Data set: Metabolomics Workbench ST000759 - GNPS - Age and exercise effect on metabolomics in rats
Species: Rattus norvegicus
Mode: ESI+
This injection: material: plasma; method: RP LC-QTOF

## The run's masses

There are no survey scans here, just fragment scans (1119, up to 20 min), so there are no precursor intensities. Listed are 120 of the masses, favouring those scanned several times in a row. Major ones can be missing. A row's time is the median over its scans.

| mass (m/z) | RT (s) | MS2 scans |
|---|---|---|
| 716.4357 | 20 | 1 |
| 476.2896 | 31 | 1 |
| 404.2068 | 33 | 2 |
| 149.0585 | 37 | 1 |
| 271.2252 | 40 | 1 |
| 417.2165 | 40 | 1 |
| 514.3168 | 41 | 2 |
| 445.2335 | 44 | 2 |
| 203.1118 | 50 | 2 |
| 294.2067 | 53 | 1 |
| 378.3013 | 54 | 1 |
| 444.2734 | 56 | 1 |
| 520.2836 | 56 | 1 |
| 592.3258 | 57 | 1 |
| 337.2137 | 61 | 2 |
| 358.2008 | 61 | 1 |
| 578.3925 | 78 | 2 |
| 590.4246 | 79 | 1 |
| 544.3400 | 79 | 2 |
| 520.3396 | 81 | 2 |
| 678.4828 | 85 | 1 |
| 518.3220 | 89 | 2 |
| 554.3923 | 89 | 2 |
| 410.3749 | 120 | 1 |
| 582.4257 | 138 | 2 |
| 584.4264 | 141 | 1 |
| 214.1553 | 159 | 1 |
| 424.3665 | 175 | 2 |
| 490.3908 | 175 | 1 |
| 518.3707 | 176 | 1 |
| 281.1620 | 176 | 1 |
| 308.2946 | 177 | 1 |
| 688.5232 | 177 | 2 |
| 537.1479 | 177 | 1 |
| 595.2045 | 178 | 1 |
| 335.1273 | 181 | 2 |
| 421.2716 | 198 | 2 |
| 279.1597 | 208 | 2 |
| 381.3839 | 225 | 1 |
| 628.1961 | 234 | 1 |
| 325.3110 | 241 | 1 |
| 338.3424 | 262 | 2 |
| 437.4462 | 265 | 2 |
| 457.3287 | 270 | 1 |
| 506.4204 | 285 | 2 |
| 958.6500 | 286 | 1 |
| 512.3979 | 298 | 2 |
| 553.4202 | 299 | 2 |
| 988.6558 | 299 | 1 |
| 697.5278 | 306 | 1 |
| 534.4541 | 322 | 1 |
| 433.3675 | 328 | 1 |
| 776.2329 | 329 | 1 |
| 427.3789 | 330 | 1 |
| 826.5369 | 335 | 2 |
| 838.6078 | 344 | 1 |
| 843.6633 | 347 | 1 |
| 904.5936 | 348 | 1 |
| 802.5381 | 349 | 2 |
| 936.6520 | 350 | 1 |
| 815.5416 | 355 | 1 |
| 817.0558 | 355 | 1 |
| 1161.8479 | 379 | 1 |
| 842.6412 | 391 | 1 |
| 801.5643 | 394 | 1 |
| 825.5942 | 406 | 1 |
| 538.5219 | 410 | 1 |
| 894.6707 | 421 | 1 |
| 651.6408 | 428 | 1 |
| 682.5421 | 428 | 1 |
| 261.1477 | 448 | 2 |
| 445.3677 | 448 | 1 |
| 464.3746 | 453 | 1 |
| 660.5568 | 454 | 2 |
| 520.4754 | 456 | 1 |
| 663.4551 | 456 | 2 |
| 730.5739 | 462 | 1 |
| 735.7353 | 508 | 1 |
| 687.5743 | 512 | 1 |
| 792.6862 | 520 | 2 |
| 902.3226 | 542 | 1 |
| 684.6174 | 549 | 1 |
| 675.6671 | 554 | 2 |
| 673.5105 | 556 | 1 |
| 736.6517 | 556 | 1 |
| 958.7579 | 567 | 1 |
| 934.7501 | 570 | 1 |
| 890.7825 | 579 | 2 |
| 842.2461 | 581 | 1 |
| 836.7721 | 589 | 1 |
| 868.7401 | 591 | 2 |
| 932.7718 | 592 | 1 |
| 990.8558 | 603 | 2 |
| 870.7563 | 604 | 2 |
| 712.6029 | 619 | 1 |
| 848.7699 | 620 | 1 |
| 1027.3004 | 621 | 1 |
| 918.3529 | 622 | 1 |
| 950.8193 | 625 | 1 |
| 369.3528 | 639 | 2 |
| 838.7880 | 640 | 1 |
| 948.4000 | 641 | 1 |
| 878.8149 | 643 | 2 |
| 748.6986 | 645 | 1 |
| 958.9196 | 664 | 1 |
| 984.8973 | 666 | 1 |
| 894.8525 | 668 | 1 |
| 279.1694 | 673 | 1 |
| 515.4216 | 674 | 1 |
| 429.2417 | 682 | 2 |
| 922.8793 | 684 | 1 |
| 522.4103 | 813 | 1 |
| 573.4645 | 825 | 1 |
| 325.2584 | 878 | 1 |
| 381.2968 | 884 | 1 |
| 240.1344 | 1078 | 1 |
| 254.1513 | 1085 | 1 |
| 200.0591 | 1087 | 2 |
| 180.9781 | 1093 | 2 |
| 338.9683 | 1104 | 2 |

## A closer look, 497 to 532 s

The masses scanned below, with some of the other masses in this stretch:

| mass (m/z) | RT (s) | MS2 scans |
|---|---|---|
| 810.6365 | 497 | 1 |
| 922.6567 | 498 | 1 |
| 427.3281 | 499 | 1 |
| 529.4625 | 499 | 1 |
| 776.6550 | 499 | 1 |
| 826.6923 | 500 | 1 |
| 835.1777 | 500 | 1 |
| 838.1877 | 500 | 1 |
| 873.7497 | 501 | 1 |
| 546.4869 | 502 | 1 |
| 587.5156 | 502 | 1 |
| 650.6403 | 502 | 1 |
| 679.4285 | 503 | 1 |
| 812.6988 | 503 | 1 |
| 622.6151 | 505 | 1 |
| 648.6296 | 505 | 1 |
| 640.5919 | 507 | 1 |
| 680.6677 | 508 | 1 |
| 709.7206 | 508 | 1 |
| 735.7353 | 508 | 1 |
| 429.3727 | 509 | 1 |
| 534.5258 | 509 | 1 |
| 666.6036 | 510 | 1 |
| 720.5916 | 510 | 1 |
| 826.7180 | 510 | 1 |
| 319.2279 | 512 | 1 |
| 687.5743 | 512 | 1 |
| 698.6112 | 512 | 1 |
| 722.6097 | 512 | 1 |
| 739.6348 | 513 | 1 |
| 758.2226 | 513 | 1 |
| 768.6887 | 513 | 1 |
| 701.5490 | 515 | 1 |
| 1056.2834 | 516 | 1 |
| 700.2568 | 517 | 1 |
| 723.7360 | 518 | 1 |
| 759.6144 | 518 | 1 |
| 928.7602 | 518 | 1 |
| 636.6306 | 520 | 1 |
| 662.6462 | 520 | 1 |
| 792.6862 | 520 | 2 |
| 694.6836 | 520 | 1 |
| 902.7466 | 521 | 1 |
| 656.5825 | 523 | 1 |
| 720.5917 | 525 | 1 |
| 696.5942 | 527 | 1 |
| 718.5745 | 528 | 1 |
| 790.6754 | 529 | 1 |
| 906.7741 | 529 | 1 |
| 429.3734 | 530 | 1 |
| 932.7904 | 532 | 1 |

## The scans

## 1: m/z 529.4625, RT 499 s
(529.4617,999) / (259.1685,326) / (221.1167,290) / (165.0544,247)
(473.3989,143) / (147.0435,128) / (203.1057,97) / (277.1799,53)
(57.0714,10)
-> [M+H]+ of C35H60O3; a weak lead is CCCCCCCCCCCCCCCCCCOC(=O)C=Cc1cc(C(C)(C)C)c(O)c(C(C)(C)C)c1 or something close to it. Class: Fatty Acyls.
Annotated peaks:
- m/z 147.0435 C9H7O2+
- m/z 165.0544 C9H9O3+
- m/z 203.1057 C13H15O2+
- m/z 221.1167 C13H17O3+
- m/z 259.1685 C17H23O2+
- m/z 277.1799 C17H25O3+
- m/z 473.3989 C31H53O3+ (loss of C4H8)
- m/z 529.4617 precursor

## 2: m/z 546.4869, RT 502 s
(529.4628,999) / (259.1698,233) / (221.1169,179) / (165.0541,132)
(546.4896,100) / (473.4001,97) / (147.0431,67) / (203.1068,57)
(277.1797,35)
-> Appears at about the same time as scan 1, and the two masses fit one molecule, C35H60O3, as [M+H]+ there and [M+NH4]+ here. [M+NH4]+ of C35H60O3; a weak lead is CCCCCCCCCCCCCCCCCCOC(=O)C=Cc1cc(C(C)(C)C)c(O)c(C(C)(C)C)c1 or something close to it.
Annotated peaks:
- m/z 147.0431 C9H7O2+
- m/z 165.0541 C9H9O3+
- m/z 203.1068 C13H15O2+
- m/z 221.1169 C13H17O3+
- m/z 259.1698 C17H23O2+
- m/z 473.4001 C31H53O3+ (loss of C4H11N)
- m/z 529.4628 C35H61O3+ (loss of NH3)
- m/z 546.4896 precursor

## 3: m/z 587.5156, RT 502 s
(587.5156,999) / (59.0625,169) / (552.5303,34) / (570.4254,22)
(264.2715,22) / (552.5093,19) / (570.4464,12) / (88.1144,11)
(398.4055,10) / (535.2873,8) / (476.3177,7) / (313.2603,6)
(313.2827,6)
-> The ion is C37H67N2O3+. Another ion of the same compound would help confirm this.

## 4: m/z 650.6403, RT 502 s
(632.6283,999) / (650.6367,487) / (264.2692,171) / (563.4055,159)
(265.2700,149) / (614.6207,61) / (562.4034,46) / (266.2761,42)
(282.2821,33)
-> Ion formula probably C42H82NO3+. The selected precursor is its M+2 isotope peak.

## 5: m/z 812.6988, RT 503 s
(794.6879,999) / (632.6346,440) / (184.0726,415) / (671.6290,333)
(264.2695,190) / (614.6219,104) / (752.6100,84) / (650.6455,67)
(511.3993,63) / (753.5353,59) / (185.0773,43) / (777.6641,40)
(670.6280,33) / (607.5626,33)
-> Neutral losses: H2O to 794.6879, C6H12O6 to 632.6346.

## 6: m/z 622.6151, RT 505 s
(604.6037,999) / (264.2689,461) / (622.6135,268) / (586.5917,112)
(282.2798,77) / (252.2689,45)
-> [M+H]+ of Cer 18:1;O2/22:0, C40H79NO3 (rule-based lipid annotation).
Annotated peaks:
- m/z 252.2689 C17H34N+
- m/z 264.2689 C18H34N+
- m/z 282.2798 C18H36NO+
- m/z 586.5917 C40H76NO+ (loss of 2 H2O)
- m/z 604.6037 C40H78NO2+ (loss of H2O)
- m/z 622.6135 precursor

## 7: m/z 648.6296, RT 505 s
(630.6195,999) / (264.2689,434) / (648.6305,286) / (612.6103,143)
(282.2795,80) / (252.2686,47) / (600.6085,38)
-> Level 3: Cer 18:1;O2/24:1 | C42H81NO3 | [M+H]+. Double-bond positions are not determined.
Annotated peaks:
- m/z 252.2686 C17H34N+
- m/z 264.2689 C18H34N+
- m/z 282.2795 C18H36NO+
- m/z 612.6103 C42H78NO+ (loss of 2 H2O)
- m/z 630.6195 C42H80NO2+ (loss of H2O)
- m/z 648.6305 precursor

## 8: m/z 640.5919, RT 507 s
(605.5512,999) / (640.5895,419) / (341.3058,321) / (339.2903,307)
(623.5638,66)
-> Fragments are those of a diacylglycerol. Mass fits DG 18:0_18:1, C39H74O5, as [M+NH4]+.
Annotated peaks:
- m/z 339.2903 C21H39O3+
- m/z 341.3058 C21H41O3+
- m/z 605.5512 C39H73O4+ (loss of H2O + NH3)
- m/z 623.5638 C39H75O5+ (loss of NH3)
- m/z 640.5895 precursor

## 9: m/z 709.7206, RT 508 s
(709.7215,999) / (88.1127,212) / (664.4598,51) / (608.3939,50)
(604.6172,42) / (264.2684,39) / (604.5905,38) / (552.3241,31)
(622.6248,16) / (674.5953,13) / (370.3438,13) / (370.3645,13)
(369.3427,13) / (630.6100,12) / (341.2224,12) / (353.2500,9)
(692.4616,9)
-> Formula candidates: C45H93N2O3+ 0.16. By mass alone: 88.1127 C5H14N+.

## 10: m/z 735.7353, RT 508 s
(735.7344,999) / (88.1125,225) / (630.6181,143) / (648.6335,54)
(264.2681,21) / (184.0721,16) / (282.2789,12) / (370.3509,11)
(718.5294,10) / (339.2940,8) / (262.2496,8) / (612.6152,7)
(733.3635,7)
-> Formula candidates: C47H95N2O3+ 0.26. By mass alone: 88.1125 C5H14N+.

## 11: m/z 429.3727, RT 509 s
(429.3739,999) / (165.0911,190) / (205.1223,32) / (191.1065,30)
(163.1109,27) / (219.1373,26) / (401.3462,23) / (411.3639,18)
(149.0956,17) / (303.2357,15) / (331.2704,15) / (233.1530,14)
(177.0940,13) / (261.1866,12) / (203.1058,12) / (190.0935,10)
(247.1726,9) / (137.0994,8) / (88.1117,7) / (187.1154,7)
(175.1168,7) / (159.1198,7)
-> The ion is C29H49O2+. Class: Prenol lipids.
Annotated peaks:
- m/z 149.0956 C10H13O+
- m/z 163.1109 C11H15O+
- m/z 165.0911 C10H13O2+
- m/z 191.1065 C12H15O2+
- m/z 203.1058 C13H15O2+
- m/z 205.1223 C13H17O2+
- m/z 219.1373 C14H19O2+
- m/z 233.1530 C15H21O2+ (loss of C14H28)
- m/z 261.1866 C17H25O2+ (loss of C12H24)
- m/z 411.3639 C29H47O+ (loss of H2O)
- m/z 429.3739 precursor

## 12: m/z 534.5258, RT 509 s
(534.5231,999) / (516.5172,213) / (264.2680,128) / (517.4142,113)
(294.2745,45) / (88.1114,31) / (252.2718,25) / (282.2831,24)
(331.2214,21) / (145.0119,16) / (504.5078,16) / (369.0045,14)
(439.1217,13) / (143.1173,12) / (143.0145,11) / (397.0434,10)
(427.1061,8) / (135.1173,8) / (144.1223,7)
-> ceramide; Cer 18:1;O2/17:0; C35H69NO3; [M+H-H2O]+.
Annotated peaks:
- m/z 88.1114 C5H14N+
- m/z 264.2680 C18H34N+
- m/z 516.5172 C35H66NO+ (loss of H2O)
- m/z 534.5231 precursor

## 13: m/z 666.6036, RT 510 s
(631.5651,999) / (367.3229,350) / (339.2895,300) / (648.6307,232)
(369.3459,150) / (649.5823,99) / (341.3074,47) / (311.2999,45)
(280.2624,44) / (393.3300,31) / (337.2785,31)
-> [M+NH4]+ of DG 18:1_20:1, C41H76O5 (rule-based lipid annotation).
Annotated peaks:
- m/z 280.2624 C18H34NO+
- m/z 339.2895 C21H39O3+
- m/z 341.3074 C21H41O3+
- m/z 367.3229 C23H43O3+
- m/z 631.5651 C41H75O4+ (loss of H2O + NH3)

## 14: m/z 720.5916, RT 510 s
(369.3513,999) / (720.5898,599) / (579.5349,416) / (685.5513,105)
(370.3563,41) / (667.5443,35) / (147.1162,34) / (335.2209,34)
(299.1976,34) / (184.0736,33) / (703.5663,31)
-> Tentatively CCCCCC(O)C=CC1C(=O)C=CC1CC=CCCCC(=O)OC1CCC2(C)C(=CCC3C2CCC2(C)C(C(C)CCCC(C)C)CCC32)C1 (C47H74O4, [M+NH4]+). Class: Steroids and steroid derivatives.
Possible structures for C47H74O4 [M+NH4]+ (probability):
- CCCCCC(O)C=CC1C(=O)C=CC1CC=CCCCC(=O)OC1CCC2(C)C(=CCC3C2CCC2(C)C(C(C)CCCC(C)C)CCC32)C1, p=55%
- not listed, p=45%
Annotated peaks:
- m/z 369.3513 C27H45+
- m/z 579.5349 C37H71O4+ (loss of C10H7N)
- m/z 720.5898 precursor

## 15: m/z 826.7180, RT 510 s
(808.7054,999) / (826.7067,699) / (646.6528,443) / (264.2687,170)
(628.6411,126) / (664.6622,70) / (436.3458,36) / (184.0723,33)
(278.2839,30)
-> Likely formula C49H95NO8 ([M+H]+, ion C49H96NO8+). Class: Sphingolipids.
Annotated peaks:
- m/z 264.2687 C18H34N+
- m/z 628.6411 C43H82NO+ (loss of C6H14O7)
- m/z 646.6528 C43H84NO2+ (loss of C6H12O6)
- m/z 664.6622 C43H86NO3+ (loss of C6H10O5)
- m/z 808.7054 C49H94NO7+ (loss of H2O)
- m/z 826.7067 precursor

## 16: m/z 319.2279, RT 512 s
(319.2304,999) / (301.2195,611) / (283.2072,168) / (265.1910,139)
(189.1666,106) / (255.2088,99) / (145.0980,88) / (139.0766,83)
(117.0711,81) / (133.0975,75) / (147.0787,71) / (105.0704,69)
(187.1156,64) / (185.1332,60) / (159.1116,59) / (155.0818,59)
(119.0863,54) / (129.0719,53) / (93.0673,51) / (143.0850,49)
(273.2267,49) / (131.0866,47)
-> Neutral losses: 2 H2O to 283.2072. By mass alone: 139.0766 C8H11O2+, 131.0866 C10H11+, 119.0863 C9H11+, 117.0711 C9H9+, 105.0704 C8H9+.

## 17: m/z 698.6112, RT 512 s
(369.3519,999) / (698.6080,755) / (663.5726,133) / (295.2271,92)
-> Likely formula C45H76O4 ([M+NH4]+, ion C45H80NO4+). Class: Steroids and steroid derivatives.
Annotated peaks:
- m/z 295.2271 C18H31O3+
- m/z 369.3519 C27H45+
- m/z 663.5726 C45H75O3+ (loss of H2O + NH3)
- m/z 698.6080 precursor

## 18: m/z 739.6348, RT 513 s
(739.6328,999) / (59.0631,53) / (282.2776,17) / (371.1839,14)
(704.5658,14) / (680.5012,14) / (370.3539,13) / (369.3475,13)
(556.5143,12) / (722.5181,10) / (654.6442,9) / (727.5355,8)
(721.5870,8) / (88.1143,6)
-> The ion is C47H83N2O4+. Another ion of the same compound would help confirm this.

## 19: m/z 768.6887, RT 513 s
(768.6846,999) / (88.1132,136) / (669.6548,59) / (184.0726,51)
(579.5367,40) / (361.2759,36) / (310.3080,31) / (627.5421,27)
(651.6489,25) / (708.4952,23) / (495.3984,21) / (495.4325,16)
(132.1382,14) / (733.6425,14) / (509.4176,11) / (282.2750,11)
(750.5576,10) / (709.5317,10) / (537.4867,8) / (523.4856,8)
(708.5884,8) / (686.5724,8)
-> By mass alone: 132.1382 C7H18NO+, 88.1132 C5H14N+.

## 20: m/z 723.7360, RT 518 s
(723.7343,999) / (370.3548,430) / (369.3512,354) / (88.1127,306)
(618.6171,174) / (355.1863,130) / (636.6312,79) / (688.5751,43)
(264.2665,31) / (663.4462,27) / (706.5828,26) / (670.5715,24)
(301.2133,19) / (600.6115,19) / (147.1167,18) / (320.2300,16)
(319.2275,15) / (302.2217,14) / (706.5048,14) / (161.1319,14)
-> Formula candidates: C46H95N2O3+ 0.46. By mass alone: 88.1127 C5H14N+.

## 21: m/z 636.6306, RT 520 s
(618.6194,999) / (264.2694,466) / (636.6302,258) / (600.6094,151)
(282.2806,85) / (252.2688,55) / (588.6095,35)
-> ceramide; Cer 18:1;O2/23:0; C41H81NO3; [M+H]+. Double-bond positions are not determined.
Annotated peaks:
- m/z 252.2688 C17H34N+
- m/z 264.2694 C18H34N+
- m/z 282.2806 C18H36NO+
- m/z 600.6094 C41H78NO+ (loss of 2 H2O)
- m/z 618.6194 C41H80NO2+ (loss of H2O)
- m/z 636.6302 precursor

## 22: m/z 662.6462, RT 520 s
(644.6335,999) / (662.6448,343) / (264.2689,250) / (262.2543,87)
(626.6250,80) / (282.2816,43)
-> Tentatively the lipid Cer 43:2;O2 (C43H83NO3, [M+H]+).
Annotated peaks:
- m/z 262.2543 C18H32N+
- m/z 264.2689 C18H34N+
- m/z 282.2816 C18H36NO+
- m/z 626.6250 C43H80NO+ (loss of 2 H2O)
- m/z 644.6335 C43H82NO2+ (loss of H2O)
- m/z 662.6448 precursor

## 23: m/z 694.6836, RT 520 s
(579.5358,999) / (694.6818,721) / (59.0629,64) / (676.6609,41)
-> Likely inorganic or metal-containing ion.

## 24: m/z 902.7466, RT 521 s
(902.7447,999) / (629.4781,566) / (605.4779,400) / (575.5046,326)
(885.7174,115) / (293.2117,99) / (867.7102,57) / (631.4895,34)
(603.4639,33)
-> Ion formula probably C55H100NO8+.
Annotated peaks:
- m/z 293.2117 C18H29O3+
- m/z 575.5046 C37H67O4+
- m/z 603.4639 C37H63O6+
- m/z 605.4779 C37H65O6+
- m/z 629.4781 C39H65O6+
- m/z 867.7102 C55H95O7+ (loss of H2O + NH3)
- m/z 885.7174 C55H97O8+ (loss of NH3)
- m/z 902.7447 precursor

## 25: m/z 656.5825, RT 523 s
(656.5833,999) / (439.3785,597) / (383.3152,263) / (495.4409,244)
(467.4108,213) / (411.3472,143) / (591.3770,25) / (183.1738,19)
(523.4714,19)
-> Level 3: TG 36:0 | C39H74O6 | [M+NH4]+.
Annotated peaks:
- m/z 383.3152 C23H43O4+
- m/z 411.3472 C25H47O4+
- m/z 439.3785 C27H51O4+
- m/z 467.4108 C29H55O4+ (loss of C10H23NO2)
- m/z 495.4409 C31H59O4+ (loss of C8H19NO2)
- m/z 656.5833 precursor

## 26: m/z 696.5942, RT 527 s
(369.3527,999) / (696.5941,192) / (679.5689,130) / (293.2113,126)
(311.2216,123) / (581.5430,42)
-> Likely formula C45H74O4 ([M+NH4]+, ion C45H78NO4+). Class: Steroids and steroid derivatives.
Annotated peaks:
- m/z 293.2113 C18H29O3+
- m/z 311.2216 C18H31O4+
- m/z 369.3527 C27H45+
- m/z 679.5689 C45H75O4+ (loss of NH3)
- m/z 696.5941 precursor

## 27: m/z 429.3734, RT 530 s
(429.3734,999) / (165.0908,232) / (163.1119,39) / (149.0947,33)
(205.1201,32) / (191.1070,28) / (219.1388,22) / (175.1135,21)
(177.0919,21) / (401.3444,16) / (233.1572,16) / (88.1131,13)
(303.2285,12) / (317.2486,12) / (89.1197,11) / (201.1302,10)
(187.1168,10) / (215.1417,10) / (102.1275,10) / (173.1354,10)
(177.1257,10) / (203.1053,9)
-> The ion is C29H49O2+. A better scan would help confirm this.
Possible structures for C29H48O2 [M+H]+ (probability):
- Cc1c(C)c2c(c(C)c1O)C=CC(C)(CCCC(C)CCCC(C)CCCC(C)C)O2, p=22%
- C=C(C)C(CCC(C)CCCC(C)C)CCC1(C)CCc2c(C)c(O)c(C)c(C)c2O1, p=3%
- not listed, p=75%
Annotated peaks:
- m/z 163.1119 C11H15O+
- m/z 165.0908 C10H13O2+
- m/z 177.0919 C11H13O2+
- m/z 191.1070 C12H15O2+
- m/z 219.1388 C14H19O2+
- m/z 317.2486 C21H33O2+ (loss of C8H16)
- m/z 401.3444 C27H45O2+ (loss of C2H4)
- m/z 429.3734 precursor

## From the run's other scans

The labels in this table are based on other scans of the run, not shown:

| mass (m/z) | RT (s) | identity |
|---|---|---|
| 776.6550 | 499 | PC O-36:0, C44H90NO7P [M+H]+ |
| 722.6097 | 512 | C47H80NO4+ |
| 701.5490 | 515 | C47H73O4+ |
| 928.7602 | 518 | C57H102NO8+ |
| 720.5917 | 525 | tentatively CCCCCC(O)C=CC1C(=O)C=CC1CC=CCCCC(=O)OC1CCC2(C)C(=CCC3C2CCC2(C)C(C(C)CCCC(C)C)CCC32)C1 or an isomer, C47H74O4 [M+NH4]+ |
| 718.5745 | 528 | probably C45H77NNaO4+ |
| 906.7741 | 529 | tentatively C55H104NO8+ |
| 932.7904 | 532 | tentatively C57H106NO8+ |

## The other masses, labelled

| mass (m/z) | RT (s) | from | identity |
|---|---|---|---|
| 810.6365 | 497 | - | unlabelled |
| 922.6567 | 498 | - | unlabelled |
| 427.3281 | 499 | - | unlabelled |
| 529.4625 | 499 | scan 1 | tentatively CCCCCCCCCCCCCCCCCCOC(=O)C=Cc1cc(C(C)(C)C)c(O)c(C(C)(C)C)c1 or an isomer, C35H60O3 [M+H]+, usually a lab contaminant |
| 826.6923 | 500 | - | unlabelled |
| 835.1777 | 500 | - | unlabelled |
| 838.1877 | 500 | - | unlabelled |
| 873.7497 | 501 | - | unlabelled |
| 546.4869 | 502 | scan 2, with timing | probably [M+NH4]+ of the molecule that gives 529.4625 (C35H60O3), usually a lab contaminant |
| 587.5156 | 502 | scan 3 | probably C37H67N2O3+ |
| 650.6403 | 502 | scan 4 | perhaps an isotope peak of C42H82NO3+ |
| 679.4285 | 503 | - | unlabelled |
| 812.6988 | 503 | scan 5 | unlabelled |
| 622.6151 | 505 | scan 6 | Cer 18:1;O2/22:0, C40H79NO3 [M+H]+ |
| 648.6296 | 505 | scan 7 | Cer 18:1;O2/24:1, C42H81NO3 [M+H]+ |
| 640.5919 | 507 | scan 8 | DG 18:0_18:1, C39H74O5 [M+NH4]+ |
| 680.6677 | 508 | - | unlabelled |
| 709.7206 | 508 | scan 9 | unlabelled |
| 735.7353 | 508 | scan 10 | unlabelled |
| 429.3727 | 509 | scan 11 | C29H49O2+ |
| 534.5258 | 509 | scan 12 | Cer 18:1;O2/17:0, C35H69NO3 [M+H-H2O]+ |
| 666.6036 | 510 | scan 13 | DG 18:1_20:1, C41H76O5 [M+NH4]+ |
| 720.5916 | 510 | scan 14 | tentatively CCCCCC(O)C=CC1C(=O)C=CC1CC=CCCCC(=O)OC1CCC2(C)C(=CCC3C2CCC2(C)C(C(C)CCCC(C)C)CCC32)C1, C47H74O4 [M+NH4]+ |
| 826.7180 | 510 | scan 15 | probably C49H95NO8 [M+H]+ |
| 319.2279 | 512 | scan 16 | unlabelled |
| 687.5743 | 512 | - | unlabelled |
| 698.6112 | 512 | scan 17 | probably C45H76O4 [M+NH4]+ |
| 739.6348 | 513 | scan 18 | probably C47H83N2O4+ |
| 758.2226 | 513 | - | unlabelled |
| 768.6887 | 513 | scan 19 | unlabelled |
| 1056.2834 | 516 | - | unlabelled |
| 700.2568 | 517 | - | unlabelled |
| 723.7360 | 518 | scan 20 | unlabelled |
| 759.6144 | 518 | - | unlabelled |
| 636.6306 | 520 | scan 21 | Cer 18:1;O2/23:0, C41H81NO3 [M+H]+ |
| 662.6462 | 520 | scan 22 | tentatively Cer 43:2;O2, C43H83NO3 [M+H]+ |
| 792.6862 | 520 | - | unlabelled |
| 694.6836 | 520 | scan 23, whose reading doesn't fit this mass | unlabelled |
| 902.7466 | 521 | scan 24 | tentatively C55H100NO8+ |
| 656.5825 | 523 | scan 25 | TG 36:0, C39H74O6 [M+NH4]+ |
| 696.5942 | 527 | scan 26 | probably C45H74O4 [M+NH4]+ |
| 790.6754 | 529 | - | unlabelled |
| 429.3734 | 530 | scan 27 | probably C29H49O2+ |

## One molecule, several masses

- At 499 s, 2 masses probably come from one molecule, tentatively CCCCCCCCCCCCCCCCCCOC(=O)C=Cc1cc(C(C)(C)C)c(O)c(C(C)(C)C)c1 or an isomer (C35H60O3), usually a lab contaminant: 529.4625 [M+H]+ and 546.4869 [M+NH4]+.